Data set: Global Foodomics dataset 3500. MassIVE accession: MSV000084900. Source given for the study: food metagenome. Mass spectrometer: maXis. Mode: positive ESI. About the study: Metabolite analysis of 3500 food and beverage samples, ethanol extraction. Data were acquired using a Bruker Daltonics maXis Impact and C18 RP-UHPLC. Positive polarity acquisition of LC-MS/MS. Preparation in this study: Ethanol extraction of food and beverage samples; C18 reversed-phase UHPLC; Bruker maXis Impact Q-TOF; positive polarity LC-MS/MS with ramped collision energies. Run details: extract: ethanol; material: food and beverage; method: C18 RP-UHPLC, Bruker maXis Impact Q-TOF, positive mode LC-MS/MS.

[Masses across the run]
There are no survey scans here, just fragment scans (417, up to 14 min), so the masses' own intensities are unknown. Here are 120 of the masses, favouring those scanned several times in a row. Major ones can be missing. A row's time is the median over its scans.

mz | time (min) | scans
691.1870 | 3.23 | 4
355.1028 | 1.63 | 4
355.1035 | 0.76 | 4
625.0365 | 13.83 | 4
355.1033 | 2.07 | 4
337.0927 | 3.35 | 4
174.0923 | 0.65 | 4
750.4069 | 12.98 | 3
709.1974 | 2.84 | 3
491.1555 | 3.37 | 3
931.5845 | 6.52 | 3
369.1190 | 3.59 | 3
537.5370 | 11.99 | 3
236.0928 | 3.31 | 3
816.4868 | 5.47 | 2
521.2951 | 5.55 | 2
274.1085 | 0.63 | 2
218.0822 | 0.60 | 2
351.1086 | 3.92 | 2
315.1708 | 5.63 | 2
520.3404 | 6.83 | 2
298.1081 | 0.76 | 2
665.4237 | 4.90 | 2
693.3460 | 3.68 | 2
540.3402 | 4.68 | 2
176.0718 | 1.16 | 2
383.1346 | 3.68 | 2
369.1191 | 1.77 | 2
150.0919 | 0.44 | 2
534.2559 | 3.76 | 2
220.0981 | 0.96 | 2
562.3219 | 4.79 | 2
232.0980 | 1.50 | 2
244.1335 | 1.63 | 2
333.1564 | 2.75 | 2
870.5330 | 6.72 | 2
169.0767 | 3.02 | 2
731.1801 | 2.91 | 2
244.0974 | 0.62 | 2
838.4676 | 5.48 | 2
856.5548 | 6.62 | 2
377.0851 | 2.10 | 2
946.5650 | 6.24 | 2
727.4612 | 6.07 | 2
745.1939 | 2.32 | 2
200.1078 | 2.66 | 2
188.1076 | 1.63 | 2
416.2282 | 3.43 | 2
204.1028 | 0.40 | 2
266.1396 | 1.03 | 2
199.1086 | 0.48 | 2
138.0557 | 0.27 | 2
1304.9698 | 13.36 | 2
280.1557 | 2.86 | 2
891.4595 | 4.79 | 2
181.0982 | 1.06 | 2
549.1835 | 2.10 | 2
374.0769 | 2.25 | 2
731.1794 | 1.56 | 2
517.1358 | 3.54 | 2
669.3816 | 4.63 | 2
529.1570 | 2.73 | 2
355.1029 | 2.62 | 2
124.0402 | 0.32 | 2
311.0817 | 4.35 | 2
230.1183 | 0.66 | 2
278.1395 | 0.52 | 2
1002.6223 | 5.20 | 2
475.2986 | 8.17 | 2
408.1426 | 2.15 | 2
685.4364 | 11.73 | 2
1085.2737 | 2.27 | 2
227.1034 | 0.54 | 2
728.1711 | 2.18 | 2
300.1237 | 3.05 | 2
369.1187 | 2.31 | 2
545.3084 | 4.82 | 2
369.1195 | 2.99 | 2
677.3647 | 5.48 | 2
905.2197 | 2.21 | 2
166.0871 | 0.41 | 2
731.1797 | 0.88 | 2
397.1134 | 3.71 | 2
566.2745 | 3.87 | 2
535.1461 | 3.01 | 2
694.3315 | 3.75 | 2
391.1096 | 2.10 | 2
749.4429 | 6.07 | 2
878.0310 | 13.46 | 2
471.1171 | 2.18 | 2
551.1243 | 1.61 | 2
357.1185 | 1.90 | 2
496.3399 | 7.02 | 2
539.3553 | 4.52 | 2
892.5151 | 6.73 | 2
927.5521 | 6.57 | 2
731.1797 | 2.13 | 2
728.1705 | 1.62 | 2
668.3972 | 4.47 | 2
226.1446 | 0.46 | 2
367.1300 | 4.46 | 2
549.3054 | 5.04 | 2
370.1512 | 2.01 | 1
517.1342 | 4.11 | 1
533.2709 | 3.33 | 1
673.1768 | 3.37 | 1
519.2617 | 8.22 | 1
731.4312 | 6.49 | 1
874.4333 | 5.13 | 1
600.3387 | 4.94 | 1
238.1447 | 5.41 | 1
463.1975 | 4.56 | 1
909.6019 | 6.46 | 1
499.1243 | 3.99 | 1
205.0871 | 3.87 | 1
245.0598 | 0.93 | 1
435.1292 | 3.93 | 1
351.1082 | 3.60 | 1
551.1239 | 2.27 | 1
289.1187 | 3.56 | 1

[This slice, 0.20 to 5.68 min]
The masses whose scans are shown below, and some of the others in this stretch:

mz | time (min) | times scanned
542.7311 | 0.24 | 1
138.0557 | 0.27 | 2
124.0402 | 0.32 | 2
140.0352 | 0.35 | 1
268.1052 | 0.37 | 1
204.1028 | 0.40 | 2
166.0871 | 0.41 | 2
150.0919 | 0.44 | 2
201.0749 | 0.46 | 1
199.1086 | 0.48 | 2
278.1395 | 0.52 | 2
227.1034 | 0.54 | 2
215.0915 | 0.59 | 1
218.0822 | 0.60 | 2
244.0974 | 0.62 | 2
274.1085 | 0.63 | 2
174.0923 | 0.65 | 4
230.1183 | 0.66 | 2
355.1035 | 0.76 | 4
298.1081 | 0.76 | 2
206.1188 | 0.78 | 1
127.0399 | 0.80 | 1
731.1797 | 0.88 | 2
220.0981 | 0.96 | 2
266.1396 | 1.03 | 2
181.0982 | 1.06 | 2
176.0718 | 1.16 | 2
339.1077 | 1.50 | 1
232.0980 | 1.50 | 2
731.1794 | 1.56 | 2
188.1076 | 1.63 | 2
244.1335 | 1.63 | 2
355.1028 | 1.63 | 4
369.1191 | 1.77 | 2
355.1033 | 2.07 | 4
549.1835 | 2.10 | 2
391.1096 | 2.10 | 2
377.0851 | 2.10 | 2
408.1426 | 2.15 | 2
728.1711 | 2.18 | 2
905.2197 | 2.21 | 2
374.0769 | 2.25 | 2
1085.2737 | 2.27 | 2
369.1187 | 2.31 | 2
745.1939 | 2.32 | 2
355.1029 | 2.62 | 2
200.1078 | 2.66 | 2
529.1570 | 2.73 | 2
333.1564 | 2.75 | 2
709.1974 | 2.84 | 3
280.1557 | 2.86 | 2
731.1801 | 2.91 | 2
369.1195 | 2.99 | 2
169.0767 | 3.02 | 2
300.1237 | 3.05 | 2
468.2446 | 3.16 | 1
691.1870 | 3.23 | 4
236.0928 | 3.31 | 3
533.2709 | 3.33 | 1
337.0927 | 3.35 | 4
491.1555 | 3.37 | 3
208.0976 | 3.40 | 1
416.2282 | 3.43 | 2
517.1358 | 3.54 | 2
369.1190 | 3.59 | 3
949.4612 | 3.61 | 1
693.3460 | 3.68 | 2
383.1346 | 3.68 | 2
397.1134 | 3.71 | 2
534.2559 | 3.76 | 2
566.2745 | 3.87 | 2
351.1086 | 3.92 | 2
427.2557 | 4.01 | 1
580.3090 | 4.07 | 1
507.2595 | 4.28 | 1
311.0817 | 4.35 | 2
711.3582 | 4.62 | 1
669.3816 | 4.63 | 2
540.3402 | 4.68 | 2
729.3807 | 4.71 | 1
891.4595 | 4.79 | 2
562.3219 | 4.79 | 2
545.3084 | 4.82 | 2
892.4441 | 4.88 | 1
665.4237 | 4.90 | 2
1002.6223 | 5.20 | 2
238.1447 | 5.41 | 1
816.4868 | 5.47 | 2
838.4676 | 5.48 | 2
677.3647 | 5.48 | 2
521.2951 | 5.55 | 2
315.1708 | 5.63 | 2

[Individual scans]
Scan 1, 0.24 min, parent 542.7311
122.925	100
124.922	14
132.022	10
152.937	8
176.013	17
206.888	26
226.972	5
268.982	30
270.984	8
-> Likely inorganic or metal-containing ion. Confidence 0.80.

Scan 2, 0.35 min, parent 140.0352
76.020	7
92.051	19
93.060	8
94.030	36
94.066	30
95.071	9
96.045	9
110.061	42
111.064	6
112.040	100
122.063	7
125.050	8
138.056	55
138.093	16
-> Ion C6H6NO3+, likely [M+H]+ of C6H5NO3; structure open.

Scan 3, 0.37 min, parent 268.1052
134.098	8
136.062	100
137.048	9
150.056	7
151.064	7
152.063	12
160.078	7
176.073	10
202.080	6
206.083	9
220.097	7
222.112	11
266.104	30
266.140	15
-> [M+H]+ of C10H13N5O4; a weak lead is Adenosine, Nc1ncnc2c1ncn2C1OC(CO)C(O)C1O or something close to it. Confidence 0.67.
Possible structures for C10H13N5O4 [M+H]+ (probability):
- Adenosine, Nc1ncnc2c1ncn2C1OC(CO)C(O)C1O, p=22%
- 2-(hydroxymethyl)-5-(2-imino-1H-purin-9-yl)oxolane-3,4-diol, N=c1nc2c(c[nH]1)ncn2C1OC(CO)C(O)C1O, p=3%
- something else, p=75%
Fragment ions:
- 136.062 C5H6N5+
- 150.056 C8H8NO2+

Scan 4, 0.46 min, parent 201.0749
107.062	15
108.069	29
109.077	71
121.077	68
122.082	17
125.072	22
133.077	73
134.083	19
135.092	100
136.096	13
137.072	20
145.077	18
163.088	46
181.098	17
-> Fragments with one fitting formula: 109.077 C6H9N2+.

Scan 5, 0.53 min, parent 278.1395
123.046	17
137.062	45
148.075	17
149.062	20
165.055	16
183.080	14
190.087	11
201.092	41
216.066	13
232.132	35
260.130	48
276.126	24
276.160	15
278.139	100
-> Ion formula C15H20NO4+; adduct and structure open. A better scan would help confirm this.

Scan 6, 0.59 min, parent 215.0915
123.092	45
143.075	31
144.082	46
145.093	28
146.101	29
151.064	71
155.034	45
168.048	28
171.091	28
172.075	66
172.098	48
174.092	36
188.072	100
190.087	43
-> Unknown.

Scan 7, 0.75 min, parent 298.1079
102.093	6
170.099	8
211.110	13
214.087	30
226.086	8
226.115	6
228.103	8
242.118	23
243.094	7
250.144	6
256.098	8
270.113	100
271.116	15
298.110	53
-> Likely metal adduct ion. Confidence 0.55.

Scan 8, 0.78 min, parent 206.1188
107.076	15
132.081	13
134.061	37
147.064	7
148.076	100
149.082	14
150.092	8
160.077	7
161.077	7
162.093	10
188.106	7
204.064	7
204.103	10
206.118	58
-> Ion C12H16NO2+, likely [M+H]+ of C12H15NO2; structure open. Confidence 0.79.
Fragment ions:
- 132.081 C9H10N+ loss of C3H6O2
- 134.061 C8H8NO+ loss of C4H8O
- 148.076 C9H10NO+ loss of C3H6O
- 150.092 C9H12NO+ loss of C3H4O
- 160.077 C10H10NO+ loss of C2H6O
- 162.093 C10H12NO+ loss of C2H4O
- 206.118 C12H16NO2+ precursor

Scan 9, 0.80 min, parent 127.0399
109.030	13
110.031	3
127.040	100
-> Tentative composition C6H7O3+. A better scan would help confirm this. Confidence 0.85.
Fragment ions:
- 109.030 C6H5O2+ loss of H2O
- 127.040 C6H7O3+ precursor

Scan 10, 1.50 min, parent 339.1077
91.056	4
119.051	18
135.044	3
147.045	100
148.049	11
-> [M+H]+ of C16H18O8; a weak lead is 4-P-Coumaroylquinic acid, O=C(C=Cc1ccc(O)cc1)OC1C(O)CC(O)(C(=O)O)CC1O or something close to it. Confidence 0.58.
Fragment ions:
- 119.051 C8H7O+
- 147.045 C9H7O2+

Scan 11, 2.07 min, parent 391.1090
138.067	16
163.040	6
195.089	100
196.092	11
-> Candidate ion formulas, none certain: C17H19N4O5S+ 0.38.

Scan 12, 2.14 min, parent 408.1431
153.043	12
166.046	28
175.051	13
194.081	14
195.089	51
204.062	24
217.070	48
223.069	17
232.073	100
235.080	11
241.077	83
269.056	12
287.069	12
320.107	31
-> Candidate ion formulas, none certain: C18H22N3O8+ 0.10.

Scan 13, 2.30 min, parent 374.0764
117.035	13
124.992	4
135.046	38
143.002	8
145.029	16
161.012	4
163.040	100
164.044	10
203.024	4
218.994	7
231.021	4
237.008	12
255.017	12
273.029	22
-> Candidate ion formulas, none certain: C13H17N3O8P+ 0.42; C14H17ClN3O7+ 0.09.

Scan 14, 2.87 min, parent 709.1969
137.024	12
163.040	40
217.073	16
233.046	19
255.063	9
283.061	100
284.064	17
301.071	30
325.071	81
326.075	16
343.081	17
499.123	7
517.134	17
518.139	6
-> Ion C32H37O18+, likely [M+H]+ of C32H36O18; structure open. Confidence 0.84.
Fragment ions:
- 137.024 C7H5O3+
- 163.040 C9H7O3+
- 217.073 C9H13O6+
- 233.046 C12H9O5+
- 283.061 C16H11O5+
- 301.071 C16H13O6+
- 325.071 C18H13O6+
- 499.123 C25H23O11+
- 517.134 C25H25O12+

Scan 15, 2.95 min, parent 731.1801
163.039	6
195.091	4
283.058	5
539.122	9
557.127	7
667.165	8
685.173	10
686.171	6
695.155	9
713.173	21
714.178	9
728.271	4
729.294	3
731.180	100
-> Comes out with scan 14, and together they fit one molecule, C32H36O18, as [M+H]+ there and [M+Na]+ here. Without that clue: [2M+Na]+ of C16H18O9; a weak lead is Chlorogenic Acid, O=C(C=Cc1ccc(O)c(O)c1)OC1CC(O)(C(=O)O)CC(O)C1O or something close to it. Another ion of the same compound would help confirm this. Confidence 0.56.
Fragment ions:
- 557.127 C25H26NaO13+
- 667.165 C31H32NaO15+ loss of CH2O2 + H2O
- 713.173 C32H34NaO17+ loss of H2O
- 731.180 C32H36NaO18+ precursor

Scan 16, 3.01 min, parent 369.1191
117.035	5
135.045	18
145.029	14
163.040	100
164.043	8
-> Ion C17H21O9+, likely [M+H]+ of C17H20O9; structure open. Confidence 0.99. Likely class: Cinnamic acids and derivatives.
Fragment ions:
- 117.035 C8H5O+
- 135.045 C8H7O2+
- 145.029 C9H5O2+
- 163.040 C9H7O3+

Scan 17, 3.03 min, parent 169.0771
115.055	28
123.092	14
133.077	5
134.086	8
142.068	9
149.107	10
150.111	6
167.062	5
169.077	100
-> Ion C11H9N2+, likely [M+H]+ of C11H8N2; structure open.

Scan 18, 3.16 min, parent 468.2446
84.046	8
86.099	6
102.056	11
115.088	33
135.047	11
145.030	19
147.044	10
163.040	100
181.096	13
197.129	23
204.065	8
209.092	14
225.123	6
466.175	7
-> Fragments with one fitting formula: 115.088 C5H11N2O+, 102.056 C4H8NO2+, 84.046 C4H6NO+.

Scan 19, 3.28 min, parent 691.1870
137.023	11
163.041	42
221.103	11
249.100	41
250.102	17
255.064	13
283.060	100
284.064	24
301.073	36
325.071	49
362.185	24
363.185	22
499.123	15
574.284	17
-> Tentative composition C32H35O17+. Confidence 0.59.
Fragment ions:
- 163.041 C9H7O3+
- 221.103 C9H17O6+
- 249.100 C10H17O7+
- 283.060 C16H11O5+
- 301.073 C16H13O6+
- 325.071 C18H13O6+

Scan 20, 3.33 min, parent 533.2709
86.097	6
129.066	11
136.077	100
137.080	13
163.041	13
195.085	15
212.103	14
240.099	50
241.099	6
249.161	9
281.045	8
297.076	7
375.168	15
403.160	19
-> Tentative composition C25H37N6O7+. Confidence 0.66.
Fragment ions:
- 86.097 C5H12N+
- 129.066 C5H9N2O2+
- 136.077 C8H10NO+
- 163.041 C9H7O3+
- 240.099 C10H14N3O4+
- 249.161 C14H21N2O2+
- 375.168 C18H23N4O5+

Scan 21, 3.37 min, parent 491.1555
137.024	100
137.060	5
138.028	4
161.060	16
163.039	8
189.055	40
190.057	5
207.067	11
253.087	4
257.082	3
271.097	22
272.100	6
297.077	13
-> Tentative composition C24H27O11+. Confidence 0.75.
Fragment ions:
- 137.024 C7H5O3+
- 137.060 C8H9O2+
- 161.060 C10H9O2+
- 163.039 C9H7O3+
- 189.055 C11H9O3+
- 207.067 C11H11O4+
- 271.097 C16H15O4+
- 297.077 C17H13O5+

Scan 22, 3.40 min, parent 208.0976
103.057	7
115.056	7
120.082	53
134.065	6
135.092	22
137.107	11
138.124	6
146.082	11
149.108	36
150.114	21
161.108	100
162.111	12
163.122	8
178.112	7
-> Ion formula C11H14NO3+; adduct and structure open. Some main peaks are unassigned, so the spectrum may be mixed.

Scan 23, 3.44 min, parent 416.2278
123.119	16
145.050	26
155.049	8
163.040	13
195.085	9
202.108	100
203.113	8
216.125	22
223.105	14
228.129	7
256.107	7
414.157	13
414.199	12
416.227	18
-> Ion C20H34NO8+, likely [M+H]+ of C20H33NO8; structure open. A better scan would help confirm this. Confidence 0.84.
Fragment ions:
- 145.050 C6H9O4+
- 155.049 C11H7O+
- 163.040 C9H7O3+
- 202.108 C9H16NO4+
- 216.125 C10H18NO4+
- 416.227 C20H34NO8+ precursor

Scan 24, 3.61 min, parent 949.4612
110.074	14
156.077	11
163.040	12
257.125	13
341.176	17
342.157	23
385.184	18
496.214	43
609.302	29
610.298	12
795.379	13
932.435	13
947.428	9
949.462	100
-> Neutral losses: NH3 to 932.435. Fragments with one fitting formula: 156.077 C6H10N3O2+.

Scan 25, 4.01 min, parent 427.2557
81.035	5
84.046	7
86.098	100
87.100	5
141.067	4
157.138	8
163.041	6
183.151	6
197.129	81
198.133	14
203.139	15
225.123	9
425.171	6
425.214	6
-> Ion C20H35N4O6+, likely [M+H]+ of C20H34N4O6; structure open. Confidence 0.80.
Possible structures for C20H34N4O6 [M+H]+ (probability):
- CC(C)CC(NC(=O)C(CC(C)C)NC(=O)C1CCC(=O)N1)C(=O)NC(C)C(=O)O (in silico), p=7%
- CCC(C)C(NC(=O)C1CCC(=O)N1)C(=O)NC(C(=O)NC(C)C(=O)O)C(C)CC (in silico), p=5%
- CCC(C)C(NC(=O)C1CCC(=O)N1)C(=O)NC(CC(C)C)C(=O)NC(C)C(=O)O (in silico), p=3%
- something else, p=85%
Fragment ions:
- 86.098 C5H12N+
- 141.067 C6H9N2O2+
- 163.041 C9H7O3+
- 183.151 C10H19N2O+
- 197.129 C10H17N2O2+
- 203.139 C9H19N2O3+

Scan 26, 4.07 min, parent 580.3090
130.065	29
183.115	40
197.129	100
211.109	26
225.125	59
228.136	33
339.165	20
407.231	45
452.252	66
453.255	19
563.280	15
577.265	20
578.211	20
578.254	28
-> Fragments with one fitting formula: 130.065 C9H8N+.

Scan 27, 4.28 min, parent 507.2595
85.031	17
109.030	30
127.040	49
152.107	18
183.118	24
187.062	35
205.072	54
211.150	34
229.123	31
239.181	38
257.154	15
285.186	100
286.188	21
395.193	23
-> Ion C27H39O9+, likely [M+H]+ of C27H38O9; structure open. Confidence 0.72.
Fragment ions:
- 109.030 C6H5O2+
- 127.040 C6H7O3+
- 183.118 C14H15+
- 187.062 C8H11O5+
- 205.072 C8H13O6+
- 211.150 C16H19+
- 229.123 C15H17O2+
- 239.181 C18H23+
- 257.154 C17H21O2+
- 285.186 C19H25O2+

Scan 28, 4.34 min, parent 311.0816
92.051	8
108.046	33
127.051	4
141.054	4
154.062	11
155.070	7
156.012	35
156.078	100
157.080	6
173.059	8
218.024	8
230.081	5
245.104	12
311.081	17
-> Likely Sulfadimethoxine, COc1cc(NS(=O)(=O)c2ccc(N)cc2)nc(OC)n1 (C12H14N4O4S, [M+H]+). Confidence 0.79. Likely class: Benzene and substituted derivatives.
Possible structures for C12H14N4O4S [M+H]+ (probability):
- Sulfadimethoxine, COc1cc(NS(=O)(=O)c2ccc(N)cc2)nc(OC)n1, p=79%
- sulphamoprine, COc1cc(OC)nc(NS(=O)(=O)c2ccc(N)cc2)n1, p=9%
- Sulfadoxine, COc1ncnc(NS(=O)(=O)c2ccc(N)cc2)c1OC, p=5%
- something else, p=7%
Fragment ions:
- 92.051 C6H6N+ (*c1ccc(N)cc1)
- 108.046 C6H6NO+
- 127.051 C5H7N2O2+
- 154.062 C6H8N3O2+ (*Nc1cc(OC)nc(OC)n1)
- 156.012 C6H6NO2S+ (*S(=O)(=O)c1ccc(N)cc1)
- 156.078 C6H10N3O2+ (*Nc1cc(OC)nc(OC)n1)
- 218.024 C6H8N3O4S+ (*S(=O)(=O)Nc1cc(OC)nc(OC)n1)
- 245.104 C12H13N4O2+ loss of H2O2S
- 311.081 C12H15N4O4S+ precursor

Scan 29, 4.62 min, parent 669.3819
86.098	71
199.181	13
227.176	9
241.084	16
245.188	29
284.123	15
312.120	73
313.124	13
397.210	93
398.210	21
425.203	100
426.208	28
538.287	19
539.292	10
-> Ion C31H53N6O10+, likely [M+H]+ of C31H52N6O10; structure open. Confidence 0.78.
Fragment ions:
- 199.181 C11H23N2O+
- 245.188 C12H25N2O3+
- 312.120 C13H18N3O6+
- 538.287 C25H40N5O8+

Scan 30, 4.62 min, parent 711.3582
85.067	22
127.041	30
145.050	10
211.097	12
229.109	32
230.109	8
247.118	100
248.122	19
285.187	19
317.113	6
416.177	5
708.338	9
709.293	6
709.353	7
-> Tentative composition C36H55O14+. Confidence 0.56.
Fragment ions:
- 127.041 C6H7O3+
- 145.050 C6H9O4+
- 211.097 C11H15O4+
- 229.109 C11H17O5+
- 247.118 C11H19O6+
- 285.187 C19H25O2+

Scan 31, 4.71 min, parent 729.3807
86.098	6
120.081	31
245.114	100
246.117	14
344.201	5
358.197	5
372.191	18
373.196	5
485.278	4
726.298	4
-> Ion C36H53N6O10+, likely [M+H]+ of C36H52N6O10; structure open. Confidence 0.74. Likely class: Polypeptides.
Fragment ions:
- 86.098 C5H12N+
- 120.081 C8H10N+
- 358.197 C11H28N5O8+

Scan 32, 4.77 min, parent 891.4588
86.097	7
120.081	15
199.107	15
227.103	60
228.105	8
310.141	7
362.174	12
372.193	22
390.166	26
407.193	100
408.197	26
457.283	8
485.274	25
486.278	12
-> Fragments with one fitting formula: 120.081 C8H10N+, 86.097 C5H12N+.

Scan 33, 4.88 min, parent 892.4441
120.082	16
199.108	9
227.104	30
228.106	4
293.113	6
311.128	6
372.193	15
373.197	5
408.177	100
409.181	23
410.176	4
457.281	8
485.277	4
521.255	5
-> Ion C45H62N7O12+, likely [M+H]+ of C45H61N7O12; structure open. A better scan would help confirm this. Confidence 0.72.
Fragment ions:
- 120.082 C8H10N+
- 199.108 C9H15N2O3+

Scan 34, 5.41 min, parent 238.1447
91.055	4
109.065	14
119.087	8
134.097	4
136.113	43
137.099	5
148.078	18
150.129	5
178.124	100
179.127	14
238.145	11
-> Ion C13H20NO3+, likely [M+H]+ of C13H19NO3; structure open. Confidence 0.85.
Fragment ions:
- 109.065 C7H9O+
- 136.113 C9H14N+
- 150.129 C10H16N+ loss of C3H4O3
- 178.124 C11H16NO+ loss of C2H4O2
- 238.145 C13H20NO3+ precursor

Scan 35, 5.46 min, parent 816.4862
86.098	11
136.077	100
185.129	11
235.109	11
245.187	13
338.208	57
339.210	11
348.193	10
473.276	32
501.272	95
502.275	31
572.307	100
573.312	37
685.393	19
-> Ion C41H66N7O10+, likely [M+H]+ of C41H65N7O10; structure open. Confidence 0.75.
Fragment ions:
- 86.098 C5H12N+
- 136.077 C8H10NO+
- 185.129 C9H17N2O2+
- 235.109 C12H15N2O3+
- 245.187 C12H25N2O3+
- 348.193 C18H26N3O4+
- 572.307 C24H42N7O9+
- 685.393 C35H53N6O8+

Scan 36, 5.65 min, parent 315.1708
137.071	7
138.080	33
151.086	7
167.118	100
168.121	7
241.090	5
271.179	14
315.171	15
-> Tentative composition C18H23N2O3+. Confidence 0.59.
Fragment ions:
- 137.071 C7H9N2O+
- 138.080 C7H10N2O+•
- 167.118 C9H15N2O+
- 315.171 C18H23N2O3+ precursor

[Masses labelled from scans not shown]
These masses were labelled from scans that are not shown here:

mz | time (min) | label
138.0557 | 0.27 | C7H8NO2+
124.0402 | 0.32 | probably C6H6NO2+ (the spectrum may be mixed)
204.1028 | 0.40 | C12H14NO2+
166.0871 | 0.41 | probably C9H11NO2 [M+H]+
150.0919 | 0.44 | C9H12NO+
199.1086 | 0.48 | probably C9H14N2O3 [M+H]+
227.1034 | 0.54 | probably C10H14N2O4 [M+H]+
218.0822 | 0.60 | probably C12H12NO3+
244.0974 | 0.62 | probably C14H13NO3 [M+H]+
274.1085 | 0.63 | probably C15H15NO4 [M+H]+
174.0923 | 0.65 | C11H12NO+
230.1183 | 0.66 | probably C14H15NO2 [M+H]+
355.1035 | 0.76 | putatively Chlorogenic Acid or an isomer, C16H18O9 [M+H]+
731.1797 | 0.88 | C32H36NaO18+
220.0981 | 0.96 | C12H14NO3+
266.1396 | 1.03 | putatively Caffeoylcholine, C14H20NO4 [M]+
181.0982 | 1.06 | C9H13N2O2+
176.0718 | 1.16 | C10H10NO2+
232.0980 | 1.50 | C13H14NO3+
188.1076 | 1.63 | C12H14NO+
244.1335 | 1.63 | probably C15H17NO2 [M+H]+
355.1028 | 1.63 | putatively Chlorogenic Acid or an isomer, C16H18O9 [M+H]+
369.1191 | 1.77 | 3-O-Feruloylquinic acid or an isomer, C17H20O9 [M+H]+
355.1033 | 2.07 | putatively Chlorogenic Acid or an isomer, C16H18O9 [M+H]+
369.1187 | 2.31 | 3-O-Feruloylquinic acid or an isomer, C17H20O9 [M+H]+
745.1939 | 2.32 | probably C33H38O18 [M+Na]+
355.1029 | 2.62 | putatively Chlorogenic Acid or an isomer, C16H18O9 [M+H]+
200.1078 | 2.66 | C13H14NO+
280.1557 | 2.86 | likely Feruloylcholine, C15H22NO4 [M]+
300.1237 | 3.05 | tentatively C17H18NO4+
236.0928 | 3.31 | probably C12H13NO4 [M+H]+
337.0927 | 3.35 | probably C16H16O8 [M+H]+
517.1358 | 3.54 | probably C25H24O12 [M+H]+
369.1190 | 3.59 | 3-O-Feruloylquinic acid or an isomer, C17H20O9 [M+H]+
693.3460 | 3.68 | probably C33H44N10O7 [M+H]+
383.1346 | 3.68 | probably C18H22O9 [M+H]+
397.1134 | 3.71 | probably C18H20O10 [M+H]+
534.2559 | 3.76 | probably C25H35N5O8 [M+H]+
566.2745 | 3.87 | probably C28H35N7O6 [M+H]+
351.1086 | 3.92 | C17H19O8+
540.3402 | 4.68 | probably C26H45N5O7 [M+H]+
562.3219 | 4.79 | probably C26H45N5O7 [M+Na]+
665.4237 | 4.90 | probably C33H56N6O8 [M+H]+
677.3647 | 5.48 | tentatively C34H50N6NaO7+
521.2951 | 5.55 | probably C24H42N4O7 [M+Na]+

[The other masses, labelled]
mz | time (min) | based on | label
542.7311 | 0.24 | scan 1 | probably an inorganic or metal-containing ion
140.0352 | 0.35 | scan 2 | probably C6H5NO3 [M+H]+
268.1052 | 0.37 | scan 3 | tentatively Adenosine or an isomer, C10H13N5O4 [M+H]+
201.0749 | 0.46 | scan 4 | no label
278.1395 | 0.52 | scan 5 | probably C15H20NO4+
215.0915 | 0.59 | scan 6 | no label
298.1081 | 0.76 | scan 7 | probably a metal adduct ion
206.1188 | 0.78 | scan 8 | probably C12H15NO2 [M+H]+
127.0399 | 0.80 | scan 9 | tentatively C6H7O3+
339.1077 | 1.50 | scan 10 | tentatively 4-P-Coumaroylquinic acid or an isomer, C16H18O8 [M+H]+
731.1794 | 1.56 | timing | probably [2M+Na]+ of the molecule that gives 355.1028 (putatively Chlorogenic Acid or an isomer)
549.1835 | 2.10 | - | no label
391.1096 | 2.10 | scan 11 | no label
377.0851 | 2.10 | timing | probably [M+Na]+ of the molecule that gives 355.1033 (putatively Chlorogenic Acid or an isomer)
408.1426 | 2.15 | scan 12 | no label
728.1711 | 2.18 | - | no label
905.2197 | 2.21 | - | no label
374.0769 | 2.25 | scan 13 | no label
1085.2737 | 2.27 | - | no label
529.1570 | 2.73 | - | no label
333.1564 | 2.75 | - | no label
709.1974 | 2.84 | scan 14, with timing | probably [2M+H]+ of the molecule that gives 731.1801 (tentatively Chlorogenic Acid or an isomer)
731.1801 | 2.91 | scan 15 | tentatively Chlorogenic Acid or an isomer, C16H18O9 [2M+Na]+
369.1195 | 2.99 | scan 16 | probably C17H20O9 [M+H]+
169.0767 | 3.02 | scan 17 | probably C11H8N2 [M+H]+
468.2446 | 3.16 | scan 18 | no label
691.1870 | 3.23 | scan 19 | tentatively C32H35O17+
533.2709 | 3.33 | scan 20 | tentatively C25H37N6O7+
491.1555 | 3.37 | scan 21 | tentatively C24H27O11+
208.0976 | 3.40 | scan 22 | probably C11H14NO3+ (the spectrum may be mixed)
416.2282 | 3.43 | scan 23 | probably C20H33NO8 [M+H]+
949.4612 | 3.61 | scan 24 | no label
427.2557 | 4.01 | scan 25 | probably C20H34N4O6 [M+H]+
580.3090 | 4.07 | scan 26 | no label
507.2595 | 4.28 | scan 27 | probably C27H38O9 [M+H]+
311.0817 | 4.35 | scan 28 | likely Sulfadimethoxine, C12H14N4O4S [M+H]+, often an added standard
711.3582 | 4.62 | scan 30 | tentatively C36H55O14+
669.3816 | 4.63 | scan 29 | probably C31H52N6O10 [M+H]+
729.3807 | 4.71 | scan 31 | probably C36H52N6O10 [M+H]+
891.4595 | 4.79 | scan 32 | no label
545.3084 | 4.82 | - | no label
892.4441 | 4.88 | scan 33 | probably C45H61N7O12 [M+H]+
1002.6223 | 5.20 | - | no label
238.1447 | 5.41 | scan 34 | probably C13H19NO3 [M+H]+
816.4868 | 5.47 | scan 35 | probably C41H65N7O10 [M+H]+
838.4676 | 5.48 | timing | probably [M+Na]+ of the molecule that gives 816.4868 (C41H65N7O10)
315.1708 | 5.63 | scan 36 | tentatively C18H23N2O3+

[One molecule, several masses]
- At 1.63 min, 2 masses probably come from one molecule, putatively Chlorogenic Acid or an isomer (C16H18O9): 355.1028 [M+H]+ and 731.1794 [2M+Na]+.
- At 2.07 min, 2 masses probably come from one molecule, putatively Chlorogenic Acid or an isomer (C16H18O9): 355.1033 [M+H]+ and 377.0851 [M+Na]+.
- At 2.91 min, 2 masses probably come from one molecule, tentatively Chlorogenic Acid or an isomer (C16H18O9): 731.1801 [2M+Na]+ and 709.1974 [2M+H]+.
- At 5.47 min, 2 masses probably come from one molecule, C41H65N7O10: 816.4868 [M+H]+ and 838.4676 [M+Na]+.